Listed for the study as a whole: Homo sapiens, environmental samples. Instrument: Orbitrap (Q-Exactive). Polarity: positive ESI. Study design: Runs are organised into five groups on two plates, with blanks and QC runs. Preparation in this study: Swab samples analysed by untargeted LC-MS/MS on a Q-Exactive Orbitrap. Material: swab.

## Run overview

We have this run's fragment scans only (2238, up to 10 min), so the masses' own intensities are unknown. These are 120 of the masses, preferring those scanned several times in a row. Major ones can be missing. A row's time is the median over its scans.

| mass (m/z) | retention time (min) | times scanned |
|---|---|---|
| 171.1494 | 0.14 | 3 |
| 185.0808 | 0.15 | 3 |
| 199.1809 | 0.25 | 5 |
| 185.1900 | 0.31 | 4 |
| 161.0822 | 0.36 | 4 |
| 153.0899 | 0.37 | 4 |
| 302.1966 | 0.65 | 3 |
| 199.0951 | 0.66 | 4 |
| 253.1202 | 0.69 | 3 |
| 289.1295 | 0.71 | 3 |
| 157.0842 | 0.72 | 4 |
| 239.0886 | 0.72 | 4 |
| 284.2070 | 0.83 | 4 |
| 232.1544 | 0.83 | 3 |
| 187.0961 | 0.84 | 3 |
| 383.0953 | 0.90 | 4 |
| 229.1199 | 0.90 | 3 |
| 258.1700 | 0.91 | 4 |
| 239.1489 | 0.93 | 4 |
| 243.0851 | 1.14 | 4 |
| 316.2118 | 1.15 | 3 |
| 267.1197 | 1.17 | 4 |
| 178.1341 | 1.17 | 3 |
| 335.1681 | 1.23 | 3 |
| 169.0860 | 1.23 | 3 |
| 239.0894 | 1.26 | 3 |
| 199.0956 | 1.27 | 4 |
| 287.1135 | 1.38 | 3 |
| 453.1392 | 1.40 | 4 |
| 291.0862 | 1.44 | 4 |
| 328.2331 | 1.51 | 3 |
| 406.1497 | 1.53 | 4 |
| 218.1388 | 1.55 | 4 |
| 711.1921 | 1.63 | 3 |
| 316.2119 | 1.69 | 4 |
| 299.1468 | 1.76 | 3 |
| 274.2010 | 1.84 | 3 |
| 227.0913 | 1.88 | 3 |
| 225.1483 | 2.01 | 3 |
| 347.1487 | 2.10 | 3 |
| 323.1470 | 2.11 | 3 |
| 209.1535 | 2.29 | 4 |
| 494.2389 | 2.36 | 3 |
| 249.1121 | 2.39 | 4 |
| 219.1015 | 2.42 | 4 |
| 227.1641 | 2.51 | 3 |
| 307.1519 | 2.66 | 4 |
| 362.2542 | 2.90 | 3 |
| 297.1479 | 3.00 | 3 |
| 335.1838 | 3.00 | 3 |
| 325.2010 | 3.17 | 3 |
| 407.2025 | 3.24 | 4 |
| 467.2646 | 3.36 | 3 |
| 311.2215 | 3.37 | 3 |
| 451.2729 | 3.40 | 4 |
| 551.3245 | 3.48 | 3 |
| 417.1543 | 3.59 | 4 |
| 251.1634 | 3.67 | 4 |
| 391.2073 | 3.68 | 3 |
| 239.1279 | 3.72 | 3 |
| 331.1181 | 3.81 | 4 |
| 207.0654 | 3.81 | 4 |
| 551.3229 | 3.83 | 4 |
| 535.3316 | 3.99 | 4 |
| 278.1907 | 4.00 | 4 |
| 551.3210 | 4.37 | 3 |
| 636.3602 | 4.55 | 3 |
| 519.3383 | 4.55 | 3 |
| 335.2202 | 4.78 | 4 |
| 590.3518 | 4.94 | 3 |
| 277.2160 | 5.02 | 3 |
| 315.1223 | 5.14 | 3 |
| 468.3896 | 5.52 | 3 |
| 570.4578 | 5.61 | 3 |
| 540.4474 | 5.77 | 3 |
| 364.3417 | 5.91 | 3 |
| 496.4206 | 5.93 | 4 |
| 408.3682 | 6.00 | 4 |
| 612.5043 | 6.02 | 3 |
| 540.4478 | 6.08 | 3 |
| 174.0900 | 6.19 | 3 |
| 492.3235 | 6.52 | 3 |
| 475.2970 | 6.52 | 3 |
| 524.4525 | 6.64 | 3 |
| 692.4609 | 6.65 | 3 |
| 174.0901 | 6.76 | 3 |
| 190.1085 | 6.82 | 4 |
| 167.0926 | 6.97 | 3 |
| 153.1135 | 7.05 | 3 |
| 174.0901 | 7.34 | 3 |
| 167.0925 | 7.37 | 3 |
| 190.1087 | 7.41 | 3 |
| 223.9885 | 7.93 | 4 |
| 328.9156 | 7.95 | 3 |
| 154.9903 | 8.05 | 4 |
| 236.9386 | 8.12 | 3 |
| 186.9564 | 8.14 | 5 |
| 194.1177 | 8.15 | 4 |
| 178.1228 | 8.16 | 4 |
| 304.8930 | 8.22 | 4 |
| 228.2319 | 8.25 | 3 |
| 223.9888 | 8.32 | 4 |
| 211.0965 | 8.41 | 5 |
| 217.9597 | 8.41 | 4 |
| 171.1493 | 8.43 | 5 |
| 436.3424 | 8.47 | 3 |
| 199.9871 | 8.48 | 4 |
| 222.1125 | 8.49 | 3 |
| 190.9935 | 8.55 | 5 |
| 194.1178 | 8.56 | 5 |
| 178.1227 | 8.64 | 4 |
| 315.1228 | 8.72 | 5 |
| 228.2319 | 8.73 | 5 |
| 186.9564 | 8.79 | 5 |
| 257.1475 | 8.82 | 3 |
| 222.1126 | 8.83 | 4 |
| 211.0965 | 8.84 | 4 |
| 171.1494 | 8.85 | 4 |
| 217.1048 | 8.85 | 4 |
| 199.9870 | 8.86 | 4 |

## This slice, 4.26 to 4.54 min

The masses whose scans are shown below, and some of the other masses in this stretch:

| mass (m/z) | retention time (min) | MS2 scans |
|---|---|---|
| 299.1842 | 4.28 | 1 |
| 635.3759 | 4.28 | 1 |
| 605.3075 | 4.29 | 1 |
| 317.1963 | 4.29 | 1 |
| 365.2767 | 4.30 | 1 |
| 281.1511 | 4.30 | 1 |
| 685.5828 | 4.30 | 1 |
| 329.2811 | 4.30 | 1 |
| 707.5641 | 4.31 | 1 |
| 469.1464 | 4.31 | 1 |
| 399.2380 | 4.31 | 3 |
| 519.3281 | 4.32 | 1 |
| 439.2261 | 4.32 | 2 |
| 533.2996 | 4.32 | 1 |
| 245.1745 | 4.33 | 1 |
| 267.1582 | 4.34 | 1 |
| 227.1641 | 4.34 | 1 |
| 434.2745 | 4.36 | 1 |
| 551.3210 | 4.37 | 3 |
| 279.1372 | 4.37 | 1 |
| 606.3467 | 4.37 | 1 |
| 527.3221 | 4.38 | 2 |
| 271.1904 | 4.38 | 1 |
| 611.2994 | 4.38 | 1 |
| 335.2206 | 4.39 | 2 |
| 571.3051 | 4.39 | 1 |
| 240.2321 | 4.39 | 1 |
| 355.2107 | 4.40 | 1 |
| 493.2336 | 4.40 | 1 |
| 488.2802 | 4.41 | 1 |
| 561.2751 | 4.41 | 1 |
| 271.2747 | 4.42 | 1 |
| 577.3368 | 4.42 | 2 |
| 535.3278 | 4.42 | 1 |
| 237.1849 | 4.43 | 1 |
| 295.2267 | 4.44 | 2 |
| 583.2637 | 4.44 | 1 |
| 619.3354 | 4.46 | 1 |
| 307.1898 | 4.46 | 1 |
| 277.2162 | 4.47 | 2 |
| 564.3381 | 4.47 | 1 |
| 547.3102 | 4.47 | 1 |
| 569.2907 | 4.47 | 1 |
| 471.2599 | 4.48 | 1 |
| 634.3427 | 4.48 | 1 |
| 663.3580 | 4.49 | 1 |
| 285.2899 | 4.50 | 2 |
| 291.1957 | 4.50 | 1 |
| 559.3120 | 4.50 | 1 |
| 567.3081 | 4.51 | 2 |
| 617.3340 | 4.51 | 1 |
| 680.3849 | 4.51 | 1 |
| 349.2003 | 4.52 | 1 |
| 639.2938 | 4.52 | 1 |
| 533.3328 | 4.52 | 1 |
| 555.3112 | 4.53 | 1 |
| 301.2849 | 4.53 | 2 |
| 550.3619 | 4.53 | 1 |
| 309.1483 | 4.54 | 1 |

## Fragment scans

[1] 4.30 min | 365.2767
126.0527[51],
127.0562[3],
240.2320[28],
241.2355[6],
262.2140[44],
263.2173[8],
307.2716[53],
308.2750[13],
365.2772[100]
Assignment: [M+Na]+ of C19H38N2O3: Lauramidopropyl betaine, CCCCCCCCCCCC(=O)NCCC[N+](C)(C)CC(=O)[O-], or an isomer much like it. Confidence 0.93. Class: Carboxylic acids and derivatives.
Assigned peaks:
- m/z 126.0527 C4H9NNaO2+
- m/z 240.2320 C15H30NO+
- m/z 262.2140 C15H29NNaO+
- m/z 307.2716 C17H36N2NaO+ (C2H2O2 lost)
- m/z 365.2772 C19H38N2NaO3+ (precursor)

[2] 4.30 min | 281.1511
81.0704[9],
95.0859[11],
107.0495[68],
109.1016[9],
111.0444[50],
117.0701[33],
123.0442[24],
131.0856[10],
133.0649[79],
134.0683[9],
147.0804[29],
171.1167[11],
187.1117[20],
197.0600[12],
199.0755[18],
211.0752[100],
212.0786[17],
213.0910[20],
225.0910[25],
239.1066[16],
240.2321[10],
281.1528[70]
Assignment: Low-mass fragments fit 171.1167 C13H15+, 131.0856 C10H11+, 123.0442 C7H7O2+, 117.0701 C9H9+, 111.0444 C6H7O2+, 109.1016 C8H13+, 107.0495 C7H7O+, 95.0859 C7H11+, 81.0704 C6H9+.

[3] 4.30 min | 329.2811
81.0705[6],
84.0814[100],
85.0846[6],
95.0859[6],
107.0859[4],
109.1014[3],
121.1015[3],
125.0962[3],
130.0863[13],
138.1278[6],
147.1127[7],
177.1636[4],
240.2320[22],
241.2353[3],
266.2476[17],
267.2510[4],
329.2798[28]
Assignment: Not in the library, but it fragments like FA 14:1 amide of lysine offset by -26.0157 = -C2H2. That gives C18H36N2O3 ([M+H]+). The scaffold is a hypothesis.
Assigned peaks:
- m/z 81.0705 C6H9+
- m/z 84.0814 C5H10N+
- m/z 95.0859 C7H11+
- m/z 107.0859 C8H11+
- m/z 109.1014 C8H13+
- m/z 121.1015 C9H13+
- m/z 130.0863 C6H12NO2+
- m/z 147.1127 C6H15N2O2+
- m/z 266.2476 C17H32NO+ (CH5NO2 lost)
- m/z 329.2798 C18H37N2O3+ (precursor)

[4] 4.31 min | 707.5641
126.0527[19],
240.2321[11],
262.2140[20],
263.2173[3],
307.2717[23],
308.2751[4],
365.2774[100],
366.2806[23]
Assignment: Elutes with scan 1, and together they fit one molecule, C19H38N2O3, as [M+Na]+ there and [2M+Na]+ here. The ion is then C38H76N4NaO6+.
Assigned peaks:
- m/z 126.0527 C4H9NNaO2+
- m/z 240.2321 C15H30NO+
- m/z 262.2140 C15H29NNaO+

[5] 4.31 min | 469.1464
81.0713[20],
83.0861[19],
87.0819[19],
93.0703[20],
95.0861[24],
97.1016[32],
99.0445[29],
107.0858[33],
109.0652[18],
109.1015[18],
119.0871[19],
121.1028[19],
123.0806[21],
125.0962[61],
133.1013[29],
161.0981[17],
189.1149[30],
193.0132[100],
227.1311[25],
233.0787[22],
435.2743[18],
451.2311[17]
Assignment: Low-mass fragments fit 133.1013 C10H13+, 109.1015 C8H13+, 109.0652 C7H9O+, 107.0858 C8H11+, 99.0445 C5H7O2+, 97.1016 C7H13+, 95.0861 C7H11+, 93.0703 C7H9+, 83.0861 C6H11+.

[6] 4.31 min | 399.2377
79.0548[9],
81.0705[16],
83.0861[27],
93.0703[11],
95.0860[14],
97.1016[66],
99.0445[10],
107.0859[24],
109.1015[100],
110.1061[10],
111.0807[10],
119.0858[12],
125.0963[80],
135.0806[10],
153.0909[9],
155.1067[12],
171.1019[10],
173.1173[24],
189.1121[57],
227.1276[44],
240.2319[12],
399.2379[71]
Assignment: Ion C21H35O7+, likely [M+H]+ of C21H34O7; structure open. Confidence 0.72.
Assigned peaks:
- m/z 79.0548 C6H7+
- m/z 81.0705 C6H9+
- m/z 83.0861 C6H11+
- m/z 93.0703 C7H9+
- m/z 95.0860 C7H11+
- m/z 97.1016 C7H13+
- m/z 99.0445 C5H7O2+
- m/z 107.0859 C8H11+
- m/z 109.1015 C8H13+
- m/z 111.0807 C7H11O+
- m/z 119.0858 C9H11+
- m/z 135.0806 C9H11O+
- m/z 153.0909 C9H13O2+
- m/z 155.1067 C9H15O2+
- m/z 171.1019 C9H15O3+
- m/z 173.1173 C9H17O3+
- m/z 189.1121 C9H17O4+
- m/z 227.1276 C12H19O4+
- m/z 399.2379 C21H35O7+ (precursor)

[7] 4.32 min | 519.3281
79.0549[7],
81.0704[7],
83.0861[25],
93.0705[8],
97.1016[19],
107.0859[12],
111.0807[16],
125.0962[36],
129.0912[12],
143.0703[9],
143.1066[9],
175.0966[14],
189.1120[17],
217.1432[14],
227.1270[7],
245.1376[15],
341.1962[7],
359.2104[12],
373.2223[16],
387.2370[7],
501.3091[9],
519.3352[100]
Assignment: Low-mass fragments fit 143.1066 C8H15O2+, 143.0703 C7H11O3+, 129.0912 C7H13O2+, 111.0807 C7H11O+, 107.0859 C8H11+, 97.1016 C7H13+, 93.0705 C7H9+, 83.0861 C6H11+, 81.0704 C6H9+, 79.0549 C6H7+.

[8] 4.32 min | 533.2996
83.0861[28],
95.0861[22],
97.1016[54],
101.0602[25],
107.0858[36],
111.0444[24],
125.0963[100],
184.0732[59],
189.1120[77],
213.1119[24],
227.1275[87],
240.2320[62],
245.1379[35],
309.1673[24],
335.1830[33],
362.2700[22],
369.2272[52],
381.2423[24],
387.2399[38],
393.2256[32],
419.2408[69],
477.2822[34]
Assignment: Low-mass fragments fit 111.0444 C6H7O2+, 107.0858 C8H11+, 101.0602 C5H9O2+, 97.1016 C7H13+, 95.0861 C7H11+, 83.0861 C6H11+.

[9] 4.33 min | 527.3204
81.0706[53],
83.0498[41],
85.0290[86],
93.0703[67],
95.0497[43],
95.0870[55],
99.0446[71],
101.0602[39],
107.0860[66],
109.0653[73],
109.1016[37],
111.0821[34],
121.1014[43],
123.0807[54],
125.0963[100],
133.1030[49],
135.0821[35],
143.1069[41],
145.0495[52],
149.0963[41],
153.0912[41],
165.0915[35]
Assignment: Tentative composition C28H47O9+. This ion alone may not settle the call. Confidence 0.54.
Assigned peaks:
- m/z 81.0706 C6H9+
- m/z 83.0498 C5H7O+
- m/z 85.0290 C4H5O2+
- m/z 93.0703 C7H9+
- m/z 95.0497 C6H7O+
- m/z 99.0446 C5H7O2+
- m/z 101.0602 C5H9O2+
- m/z 107.0860 C8H11+
- m/z 109.0653 C7H9O+
- m/z 109.1016 C8H13+
- m/z 121.1014 C9H13+
- m/z 143.1069 C8H15O2+
- m/z 145.0495 C6H9O4+
- m/z 149.0963 C10H13O+
- m/z 153.0912 C9H13O2+
- m/z 165.0915 C10H13O2+

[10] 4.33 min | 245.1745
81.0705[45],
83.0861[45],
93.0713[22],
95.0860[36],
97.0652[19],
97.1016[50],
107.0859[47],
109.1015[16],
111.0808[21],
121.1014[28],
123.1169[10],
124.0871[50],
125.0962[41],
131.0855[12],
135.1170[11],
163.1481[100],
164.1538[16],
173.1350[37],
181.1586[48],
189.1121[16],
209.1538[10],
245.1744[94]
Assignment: [M+H]+ of C13H24O4; a weak lead is Brassylic acid, O=C(O)CCCCCCCCCCCC(=O)O or something close to it. Confidence 0.51. Class: Fatty Acyls.
Assigned peaks:
- m/z 81.0705 C6H9+
- m/z 83.0861 C6H11+
- m/z 95.0860 C7H11+
- m/z 97.0652 C6H9O+
- m/z 97.1016 C7H13+
- m/z 107.0859 C8H11+
- m/z 109.1015 C8H13+
- m/z 111.0808 C7H11O+
- m/z 121.1014 C9H13+
- m/z 123.1169 C9H15+
- m/z 131.0855 C10H11+
- m/z 135.1170 C10H15+
- m/z 163.1481 C12H19+
- m/z 181.1586 C12H21O+ (CH2O2 + H2O lost)
- m/z 189.1121 C9H17O4+ (C4H8 lost)
- m/z 209.1538 C13H21O2+ (2 H2O lost)
- m/z 245.1744 C13H25O4+ (precursor)

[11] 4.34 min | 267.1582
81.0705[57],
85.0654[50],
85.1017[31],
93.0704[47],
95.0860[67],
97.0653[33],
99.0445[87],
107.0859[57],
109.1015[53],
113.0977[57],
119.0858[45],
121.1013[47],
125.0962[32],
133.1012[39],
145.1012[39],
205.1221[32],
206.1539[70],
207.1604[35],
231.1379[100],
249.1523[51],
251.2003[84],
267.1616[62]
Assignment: Neutral losses: 2 H2O to 231.1379, C6H10O4 to 121.1013. Low-mass fragments fit 145.1012 C11H13+, 133.1012 C10H13+, 121.1013 C9H13+, 119.0858 C9H11+, 109.1015 C8H13+, 107.0859 C8H11+, 99.0445 C5H7O2+, 97.0653 C6H9O+, 95.0860 C7H11+, 93.0704 C7H9+, 85.1017 C6H13+, 85.0654 C5H9O+, 81.0705 C6H9+.

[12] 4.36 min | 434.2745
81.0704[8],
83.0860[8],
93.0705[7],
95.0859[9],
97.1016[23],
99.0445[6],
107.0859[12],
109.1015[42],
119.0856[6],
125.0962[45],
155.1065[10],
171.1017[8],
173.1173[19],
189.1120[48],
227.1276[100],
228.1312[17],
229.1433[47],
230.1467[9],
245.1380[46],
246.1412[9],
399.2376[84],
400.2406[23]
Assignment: Ion C21H40NO8+, likely [M+NH4]+ of C21H36O8; structure open. Confidence 0.99.
Assigned peaks:
- m/z 81.0704 C6H9+
- m/z 83.0860 C6H11+
- m/z 93.0705 C7H9+
- m/z 95.0859 C7H11+
- m/z 97.1016 C7H13+
- m/z 99.0445 C5H7O2+
- m/z 107.0859 C8H11+
- m/z 109.1015 C8H13+
- m/z 119.0856 C9H11+
- m/z 155.1065 C9H15O2+
- m/z 171.1017 C9H15O3+
- m/z 173.1173 C9H17O3+
- m/z 189.1120 C9H17O4+
- m/z 227.1276 C12H19O4+
- m/z 229.1433 C12H21O4+
- m/z 245.1380 C12H21O5+
- m/z 399.2376 C21H35O7+ (H2O + NH3 lost)

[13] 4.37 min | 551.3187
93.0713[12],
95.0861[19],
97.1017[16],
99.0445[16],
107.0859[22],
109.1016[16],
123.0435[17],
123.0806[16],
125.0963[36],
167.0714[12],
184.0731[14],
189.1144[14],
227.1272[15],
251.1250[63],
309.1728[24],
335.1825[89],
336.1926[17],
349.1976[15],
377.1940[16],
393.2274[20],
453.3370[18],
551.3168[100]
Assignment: Low-mass fragments fit 109.1016 C8H13+, 107.0859 C8H11+, 99.0445 C5H7O2+, 97.1017 C7H13+, 95.0861 C7H11+.

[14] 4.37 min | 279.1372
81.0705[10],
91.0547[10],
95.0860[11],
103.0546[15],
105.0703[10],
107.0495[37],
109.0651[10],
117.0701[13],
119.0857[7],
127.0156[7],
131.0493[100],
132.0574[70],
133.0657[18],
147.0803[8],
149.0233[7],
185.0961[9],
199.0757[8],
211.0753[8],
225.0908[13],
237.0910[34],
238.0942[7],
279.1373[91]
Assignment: Tentative composition C19H19O2+. Confidence 0.68.
Assigned peaks:
- m/z 81.0705 C6H9+
- m/z 91.0547 C7H7+
- m/z 95.0860 C7H11+
- m/z 103.0546 C8H7+
- m/z 105.0703 C8H9+
- m/z 107.0495 C7H7O+
- m/z 109.0651 C7H9O+
- m/z 117.0701 C9H9+
- m/z 119.0857 C9H11+
- m/z 131.0493 C9H7O+
- m/z 132.0574 C9H8O+•
- m/z 133.0657 C9H9O+
- m/z 147.0803 C10H11O+
- m/z 185.0961 C13H13O+ (C6H6O lost)
- m/z 199.0757 C13H11O2+ (C6H8 lost)
- m/z 211.0753 C14H11O2+ (C5H8 lost)
- m/z 225.0908 C15H13O2+ (C4H6 lost)
- m/z 237.0910 C16H13O2+ (C3H6 lost)
- m/z 279.1373 C19H19O2+ (precursor)

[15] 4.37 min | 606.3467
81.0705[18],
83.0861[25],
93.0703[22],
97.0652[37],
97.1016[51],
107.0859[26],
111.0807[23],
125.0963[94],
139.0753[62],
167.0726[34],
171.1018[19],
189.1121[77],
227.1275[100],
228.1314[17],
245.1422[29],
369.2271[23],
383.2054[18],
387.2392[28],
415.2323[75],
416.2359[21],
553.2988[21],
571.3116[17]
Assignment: Tentative composition C29H52NO12+. Confidence 0.81.
Assigned peaks:
- m/z 81.0705 C6H9+
- m/z 83.0861 C6H11+
- m/z 93.0703 C7H9+
- m/z 97.0652 C6H9O+
- m/z 97.1016 C7H13+
- m/z 107.0859 C8H11+
- m/z 111.0807 C7H11O+
- m/z 139.0753 C8H11O2+
- m/z 167.0726 C12H9N+•
- m/z 171.1018 C9H15O3+
- m/z 189.1121 C9H17O4+
- m/z 227.1275 C12H19O4+
- m/z 245.1422 C15H19NO2+•
- m/z 369.2271 C20H33O6+
- m/z 387.2392 C20H35O7+
- m/z 415.2323 C21H35O8+
- m/z 571.3116 C29H47O11+ (H2O + NH3 lost)

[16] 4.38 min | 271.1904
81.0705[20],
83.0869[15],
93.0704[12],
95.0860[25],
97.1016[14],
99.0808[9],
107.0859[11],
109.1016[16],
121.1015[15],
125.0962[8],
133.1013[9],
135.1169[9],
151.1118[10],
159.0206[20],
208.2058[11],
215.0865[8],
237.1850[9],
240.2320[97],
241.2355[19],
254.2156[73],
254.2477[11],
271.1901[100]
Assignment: Ion C15H27O4+, likely [M+H]+ of C15H26O4; structure open.

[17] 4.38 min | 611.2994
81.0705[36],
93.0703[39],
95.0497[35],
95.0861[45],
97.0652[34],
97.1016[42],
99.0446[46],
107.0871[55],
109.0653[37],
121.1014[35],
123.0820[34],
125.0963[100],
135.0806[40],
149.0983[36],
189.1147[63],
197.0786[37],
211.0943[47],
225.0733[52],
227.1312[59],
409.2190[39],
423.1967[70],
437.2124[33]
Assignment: Low-mass fragments fit 135.0806 C9H11O+, 121.1014 C9H13+, 109.0653 C7H9O+, 99.0446 C5H7O2+, 97.1016 C7H13+, 97.0652 C6H9O+, 95.0861 C7H11+, 95.0497 C6H7O+, 93.0703 C7H9+, 81.0705 C6H9+.

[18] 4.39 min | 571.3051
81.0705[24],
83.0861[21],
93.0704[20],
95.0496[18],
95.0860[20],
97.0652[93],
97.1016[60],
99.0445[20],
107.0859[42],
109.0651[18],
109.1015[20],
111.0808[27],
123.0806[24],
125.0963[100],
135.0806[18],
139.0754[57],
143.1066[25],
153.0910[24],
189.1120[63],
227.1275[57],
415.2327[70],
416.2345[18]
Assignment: Low-mass fragments fit 143.1066 C8H15O2+, 135.0806 C9H11O+, 111.0808 C7H11O+, 109.1015 C8H13+, 109.0651 C7H9O+, 107.0859 C8H11+, 99.0445 C5H7O2+, 97.1016 C7H13+, 97.0652 C6H9O+, 95.0860 C7H11+, 95.0496 C6H7O+, 93.0704 C7H9+, 83.0861 C6H11+, 81.0705 C6H9+.

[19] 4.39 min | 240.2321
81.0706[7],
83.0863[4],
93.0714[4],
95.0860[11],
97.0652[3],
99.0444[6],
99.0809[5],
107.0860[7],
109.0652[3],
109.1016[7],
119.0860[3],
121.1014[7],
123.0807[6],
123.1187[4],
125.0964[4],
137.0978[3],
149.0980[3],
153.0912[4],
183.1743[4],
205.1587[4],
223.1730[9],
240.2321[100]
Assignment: Composition C15H30NO+; not identified further.

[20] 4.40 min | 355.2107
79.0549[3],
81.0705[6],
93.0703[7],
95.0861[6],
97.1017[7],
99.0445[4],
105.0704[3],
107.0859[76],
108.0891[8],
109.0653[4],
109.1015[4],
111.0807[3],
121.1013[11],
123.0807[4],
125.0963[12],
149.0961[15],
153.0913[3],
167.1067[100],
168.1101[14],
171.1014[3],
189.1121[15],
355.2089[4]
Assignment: Ion C19H31O6+, likely [M+H]+ of C19H30O6; structure open. Confidence 0.87.
Assigned peaks:
- m/z 81.0705 C6H9+
- m/z 93.0703 C7H9+
- m/z 95.0861 C7H11+
- m/z 97.1017 C7H13+
- m/z 107.0859 C8H11+
- m/z 109.1015 C8H13+
- m/z 121.1013 C9H13+
- m/z 149.0961 C10H13O+
- m/z 167.1067 C10H15O2+
- m/z 189.1121 C9H17O4+
- m/z 355.2089 C19H31O6+ (precursor)

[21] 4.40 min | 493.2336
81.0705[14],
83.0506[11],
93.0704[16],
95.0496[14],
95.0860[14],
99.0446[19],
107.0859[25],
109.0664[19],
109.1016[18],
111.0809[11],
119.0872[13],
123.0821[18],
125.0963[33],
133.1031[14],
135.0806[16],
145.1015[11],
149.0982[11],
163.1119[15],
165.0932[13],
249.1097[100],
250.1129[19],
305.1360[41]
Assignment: Low-mass fragments fit 163.1119 C11H15O+, 145.1015 C11H13+, 135.0806 C9H11O+, 111.0809 C7H11O+, 109.1016 C8H13+, 107.0859 C8H11+, 99.0446 C5H7O2+, 95.0860 C7H11+, 95.0496 C6H7O+, 93.0704 C7H9+, 81.0705 C6H9+.

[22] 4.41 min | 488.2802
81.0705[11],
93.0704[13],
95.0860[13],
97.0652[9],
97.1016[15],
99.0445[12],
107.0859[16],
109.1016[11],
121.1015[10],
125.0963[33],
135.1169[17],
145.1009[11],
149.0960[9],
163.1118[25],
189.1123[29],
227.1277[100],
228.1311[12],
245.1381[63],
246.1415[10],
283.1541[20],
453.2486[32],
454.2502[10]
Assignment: Low-mass fragments fit 163.1118 C11H15O+, 149.0960 C10H13O+, 145.1009 C11H13+, 135.1169 C10H15+, 121.1015 C9H13+, 109.1016 C8H13+, 107.0859 C8H11+, 99.0445 C5H7O2+, 97.1016 C7H13+, 97.0652 C6H9O+, 95.0860 C7H11+, 93.0704 C7H9+, 81.0705 C6H9+.

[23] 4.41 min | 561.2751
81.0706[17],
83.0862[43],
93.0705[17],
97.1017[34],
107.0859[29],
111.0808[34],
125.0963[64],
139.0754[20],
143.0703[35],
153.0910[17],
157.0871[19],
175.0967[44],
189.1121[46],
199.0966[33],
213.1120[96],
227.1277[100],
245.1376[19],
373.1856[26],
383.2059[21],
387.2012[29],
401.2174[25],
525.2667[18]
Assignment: Low-mass fragments fit 143.0703 C7H11O3+, 111.0808 C7H11O+, 107.0859 C8H11+, 97.1017 C7H13+, 93.0705 C7H9+, 83.0862 C6H11+, 81.0706 C6H9+. Candidate ion formulas, none certain: C24H41N4O11+, score 0.12.

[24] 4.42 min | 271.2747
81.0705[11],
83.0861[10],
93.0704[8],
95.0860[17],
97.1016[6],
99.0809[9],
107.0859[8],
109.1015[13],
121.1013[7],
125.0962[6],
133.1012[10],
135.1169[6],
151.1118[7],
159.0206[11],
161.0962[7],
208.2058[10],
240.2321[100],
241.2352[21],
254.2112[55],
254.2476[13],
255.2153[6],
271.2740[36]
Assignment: Ion C16H35N2O+, likely [M+H]+ of C16H34N2O; structure open. Confidence 0.95.
Candidates for C16H34N2O [M+H]+, with the chance of each:
- 0.25 N-[3-(methylamino)propyl]dodecanamide, CCCCCCCCCCCC(=O)NCCCNC
- 0.75 something else
Assigned peaks:
- m/z 81.0705 C6H9+
- m/z 83.0861 C6H11+
- m/z 93.0704 C7H9+
- m/z 95.0860 C7H11+
- m/z 97.1016 C7H13+
- m/z 99.0809 C6H11O+
- m/z 107.0859 C8H11+
- m/z 109.1015 C8H13+
- m/z 121.1013 C9H13+
- m/z 133.1012 C10H13+
- m/z 135.1169 C10H15+
- m/z 208.2058 C14H26N+
- m/z 240.2321 C15H30NO+ (CH5N lost)
- m/z 254.2476 C16H32NO+ (NH3 lost)
- m/z 271.2740 C16H35N2O+ (precursor)

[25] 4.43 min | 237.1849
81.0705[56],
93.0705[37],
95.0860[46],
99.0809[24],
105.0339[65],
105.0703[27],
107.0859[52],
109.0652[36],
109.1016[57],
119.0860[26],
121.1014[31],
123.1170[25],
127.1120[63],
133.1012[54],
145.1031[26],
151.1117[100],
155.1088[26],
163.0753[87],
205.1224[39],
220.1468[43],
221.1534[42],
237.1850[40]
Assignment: Ion C15H25O2+, likely [M+H]+ of C15H24O2; structure open. Confidence 0.92.
Candidates for C15H24O2 [M+H]+, with the chance of each:
- 0.22 CC(C)=CCCC(C)C12C=CC(C)(CC1)OO2
- 0.09 Geranyl tiglate, CC=C(C)C(=O)OCC=C(C)CCC=C(C)C
- 0.03 CC(C)=CCCC(C)=CC(=O)OCC=C(C)C (in silico)
- 0.66 something else
Assigned peaks:
- m/z 81.0705 C6H9+
- m/z 93.0705 C7H9+
- m/z 95.0860 C7H11+
- m/z 99.0809 C6H11O+
- m/z 105.0339 C7H5O+
- m/z 105.0703 C8H9+
- m/z 107.0859 C8H11+
- m/z 109.0652 C7H9O+
- m/z 109.1016 C8H13+
- m/z 119.0860 C9H11+
- m/z 121.1014 C9H13+
- m/z 123.1170 C9H15+
- m/z 127.1120 C8H15O+
- m/z 133.1012 C10H13+
- m/z 151.1117 C10H15O+ (C5H10O lost)
- m/z 221.1534 C14H21O2+ (CH4 lost)
- m/z 237.1850 C15H25O2+ (precursor)

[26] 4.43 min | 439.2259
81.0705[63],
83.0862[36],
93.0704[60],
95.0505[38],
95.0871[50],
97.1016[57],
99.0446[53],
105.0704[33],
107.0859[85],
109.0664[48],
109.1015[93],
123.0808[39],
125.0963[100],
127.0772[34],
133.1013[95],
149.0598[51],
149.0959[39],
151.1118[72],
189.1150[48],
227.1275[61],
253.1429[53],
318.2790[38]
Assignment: Low-mass fragments fit 151.1118 C10H15O+, 149.0959 C10H13O+, 133.1013 C10H13+, 109.1015 C8H13+, 107.0859 C8H11+, 105.0704 C8H9+, 99.0446 C5H7O2+, 97.1016 C7H13+, 93.0704 C7H9+, 83.0862 C6H11+, 81.0705 C6H9+.

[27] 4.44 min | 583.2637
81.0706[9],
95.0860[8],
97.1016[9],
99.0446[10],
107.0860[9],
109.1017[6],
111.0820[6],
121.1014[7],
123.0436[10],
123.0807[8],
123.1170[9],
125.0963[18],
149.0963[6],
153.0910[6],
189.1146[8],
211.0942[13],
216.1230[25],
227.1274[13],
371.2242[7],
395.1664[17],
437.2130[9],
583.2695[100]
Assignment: Low-mass fragments fit 149.0963 C10H13O+, 123.1170 C9H15+, 121.1014 C9H13+, 109.1017 C8H13+, 107.0860 C8H11+, 99.0446 C5H7O2+, 97.1016 C7H13+, 95.0860 C7H11+, 81.0706 C6H9+.

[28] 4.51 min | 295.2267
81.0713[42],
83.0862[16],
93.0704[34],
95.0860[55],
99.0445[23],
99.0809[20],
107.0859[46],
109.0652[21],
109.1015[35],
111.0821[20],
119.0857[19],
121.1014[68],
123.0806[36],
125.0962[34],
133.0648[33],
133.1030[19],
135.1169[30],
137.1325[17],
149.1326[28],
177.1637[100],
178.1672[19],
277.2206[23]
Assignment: Ion C18H31O3+, likely [M+H]+ of C18H30O3; structure open. Confidence 0.94.
Assigned peaks:
- m/z 83.0862 C6H11+
- m/z 93.0704 C7H9+
- m/z 95.0860 C7H11+
- m/z 99.0445 C5H7O2+
- m/z 99.0809 C6H11O+
- m/z 107.0859 C8H11+
- m/z 109.0652 C7H9O+
- m/z 109.1015 C8H13+
- m/z 119.0857 C9H11+
- m/z 121.1014 C9H13+
- m/z 133.0648 C9H9O+
- m/z 135.1169 C10H15+
- m/z 137.1325 C10H17+
- m/z 149.1326 C11H17+
- m/z 177.1637 C13H21+

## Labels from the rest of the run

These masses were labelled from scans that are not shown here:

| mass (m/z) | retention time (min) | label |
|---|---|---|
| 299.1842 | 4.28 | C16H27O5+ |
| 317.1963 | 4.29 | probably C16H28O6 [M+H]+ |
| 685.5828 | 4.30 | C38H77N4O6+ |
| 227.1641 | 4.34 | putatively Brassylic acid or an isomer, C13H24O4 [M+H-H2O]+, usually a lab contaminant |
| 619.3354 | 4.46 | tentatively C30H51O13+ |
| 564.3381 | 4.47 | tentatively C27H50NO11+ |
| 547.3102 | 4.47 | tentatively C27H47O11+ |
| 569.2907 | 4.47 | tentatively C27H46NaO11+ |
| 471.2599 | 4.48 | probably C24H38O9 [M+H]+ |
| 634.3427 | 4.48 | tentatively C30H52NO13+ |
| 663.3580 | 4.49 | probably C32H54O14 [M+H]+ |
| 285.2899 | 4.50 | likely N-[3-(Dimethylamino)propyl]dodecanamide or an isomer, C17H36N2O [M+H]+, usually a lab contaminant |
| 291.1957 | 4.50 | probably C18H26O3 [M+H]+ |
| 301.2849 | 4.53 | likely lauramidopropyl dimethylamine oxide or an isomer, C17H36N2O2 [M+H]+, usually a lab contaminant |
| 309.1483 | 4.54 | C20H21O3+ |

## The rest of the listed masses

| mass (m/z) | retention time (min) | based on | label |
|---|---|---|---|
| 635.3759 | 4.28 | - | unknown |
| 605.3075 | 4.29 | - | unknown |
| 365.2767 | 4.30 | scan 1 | Lauramidopropyl betaine or an isomer, C19H38N2O3 [M+Na]+, usually a lab contaminant |
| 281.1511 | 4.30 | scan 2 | unknown |
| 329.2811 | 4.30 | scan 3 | probably C18H36N2O3 [M+H]+ |
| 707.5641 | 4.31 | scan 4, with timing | probably [2M+Na]+ of the molecule that gives 365.2767 (Lauramidopropyl betaine or an isomer), usually a lab contaminant |
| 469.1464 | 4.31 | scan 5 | unknown |
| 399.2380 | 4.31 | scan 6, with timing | probably [M+H-H2O]+ of the molecule that gives 434.2745 (C21H36O8) |
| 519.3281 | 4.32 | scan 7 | unknown |
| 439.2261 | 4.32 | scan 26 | unknown |
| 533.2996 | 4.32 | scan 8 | unknown |
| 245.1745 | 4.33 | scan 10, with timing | probably [M+H]+ of the molecule that gives 227.1641 (putatively Brassylic acid or an isomer), usually a lab contaminant |
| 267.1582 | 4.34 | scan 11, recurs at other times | unknown (perhaps background, or a peak's tail) |
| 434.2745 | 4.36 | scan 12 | probably C21H36O8 [M+NH4]+ |
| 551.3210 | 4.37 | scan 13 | unknown |
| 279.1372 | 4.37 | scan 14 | tentatively C19H19O2+ |
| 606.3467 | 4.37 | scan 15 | tentatively C29H52NO12+ |
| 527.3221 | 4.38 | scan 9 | tentatively C28H47O9+ |
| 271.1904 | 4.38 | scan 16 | probably C15H26O4 [M+H]+ |
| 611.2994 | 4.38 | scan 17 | unknown |
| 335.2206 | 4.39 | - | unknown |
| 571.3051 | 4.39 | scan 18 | unknown |
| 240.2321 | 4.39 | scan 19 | probably C15H30NO+ |
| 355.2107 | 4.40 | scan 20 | probably C19H30O6 [M+H]+ |
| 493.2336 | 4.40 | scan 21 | unknown |
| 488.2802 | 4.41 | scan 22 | unknown |
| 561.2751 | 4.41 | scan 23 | unknown |
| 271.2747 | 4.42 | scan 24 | probably C16H34N2O [M+H]+ |
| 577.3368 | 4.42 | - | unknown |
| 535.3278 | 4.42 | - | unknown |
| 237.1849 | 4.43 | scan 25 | probably C15H24O2 [M+H]+ |
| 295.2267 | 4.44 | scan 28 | probably C18H30O3 [M+H]+ |
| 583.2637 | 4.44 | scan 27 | unknown |
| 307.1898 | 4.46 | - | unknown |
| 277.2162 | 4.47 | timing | probably [M+H-H2O]+ of the molecule that gives 295.2267 (C18H30O3) |
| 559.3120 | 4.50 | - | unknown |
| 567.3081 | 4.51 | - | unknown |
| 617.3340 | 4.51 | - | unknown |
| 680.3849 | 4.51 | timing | probably [M+NH4]+ of the molecule that gives 663.3580 (C32H54O14) |
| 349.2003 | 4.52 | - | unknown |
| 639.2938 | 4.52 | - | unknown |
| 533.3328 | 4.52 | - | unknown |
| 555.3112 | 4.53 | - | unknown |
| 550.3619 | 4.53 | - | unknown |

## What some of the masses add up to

- At 4.30 min, 2 masses probably come from one molecule, Lauramidopropyl betaine or an isomer (C19H38N2O3), usually a lab contaminant: 365.2767 [M+Na]+ and 707.5641 [2M+Na]+.
- At 4.34 min, 2 masses probably come from one molecule, putatively Brassylic acid or an isomer (C13H24O4), usually a lab contaminant: 227.1641 [M+H-H2O]+ and 245.1745 [M+H]+.
- At 4.36 min, 2 masses probably come from one molecule, C21H36O8: 434.2745 [M+NH4]+ and 399.2380 [M+H-H2O]+.
- At 4.44 min, 2 masses probably come from one molecule, C18H30O3: 295.2267 [M+H]+ and 277.2162 [M+H-H2O]+.
- At 4.49 min, 2 masses probably come from one molecule, C32H54O14: 663.3580 [M+H]+ and 680.3849 [M+NH4]+.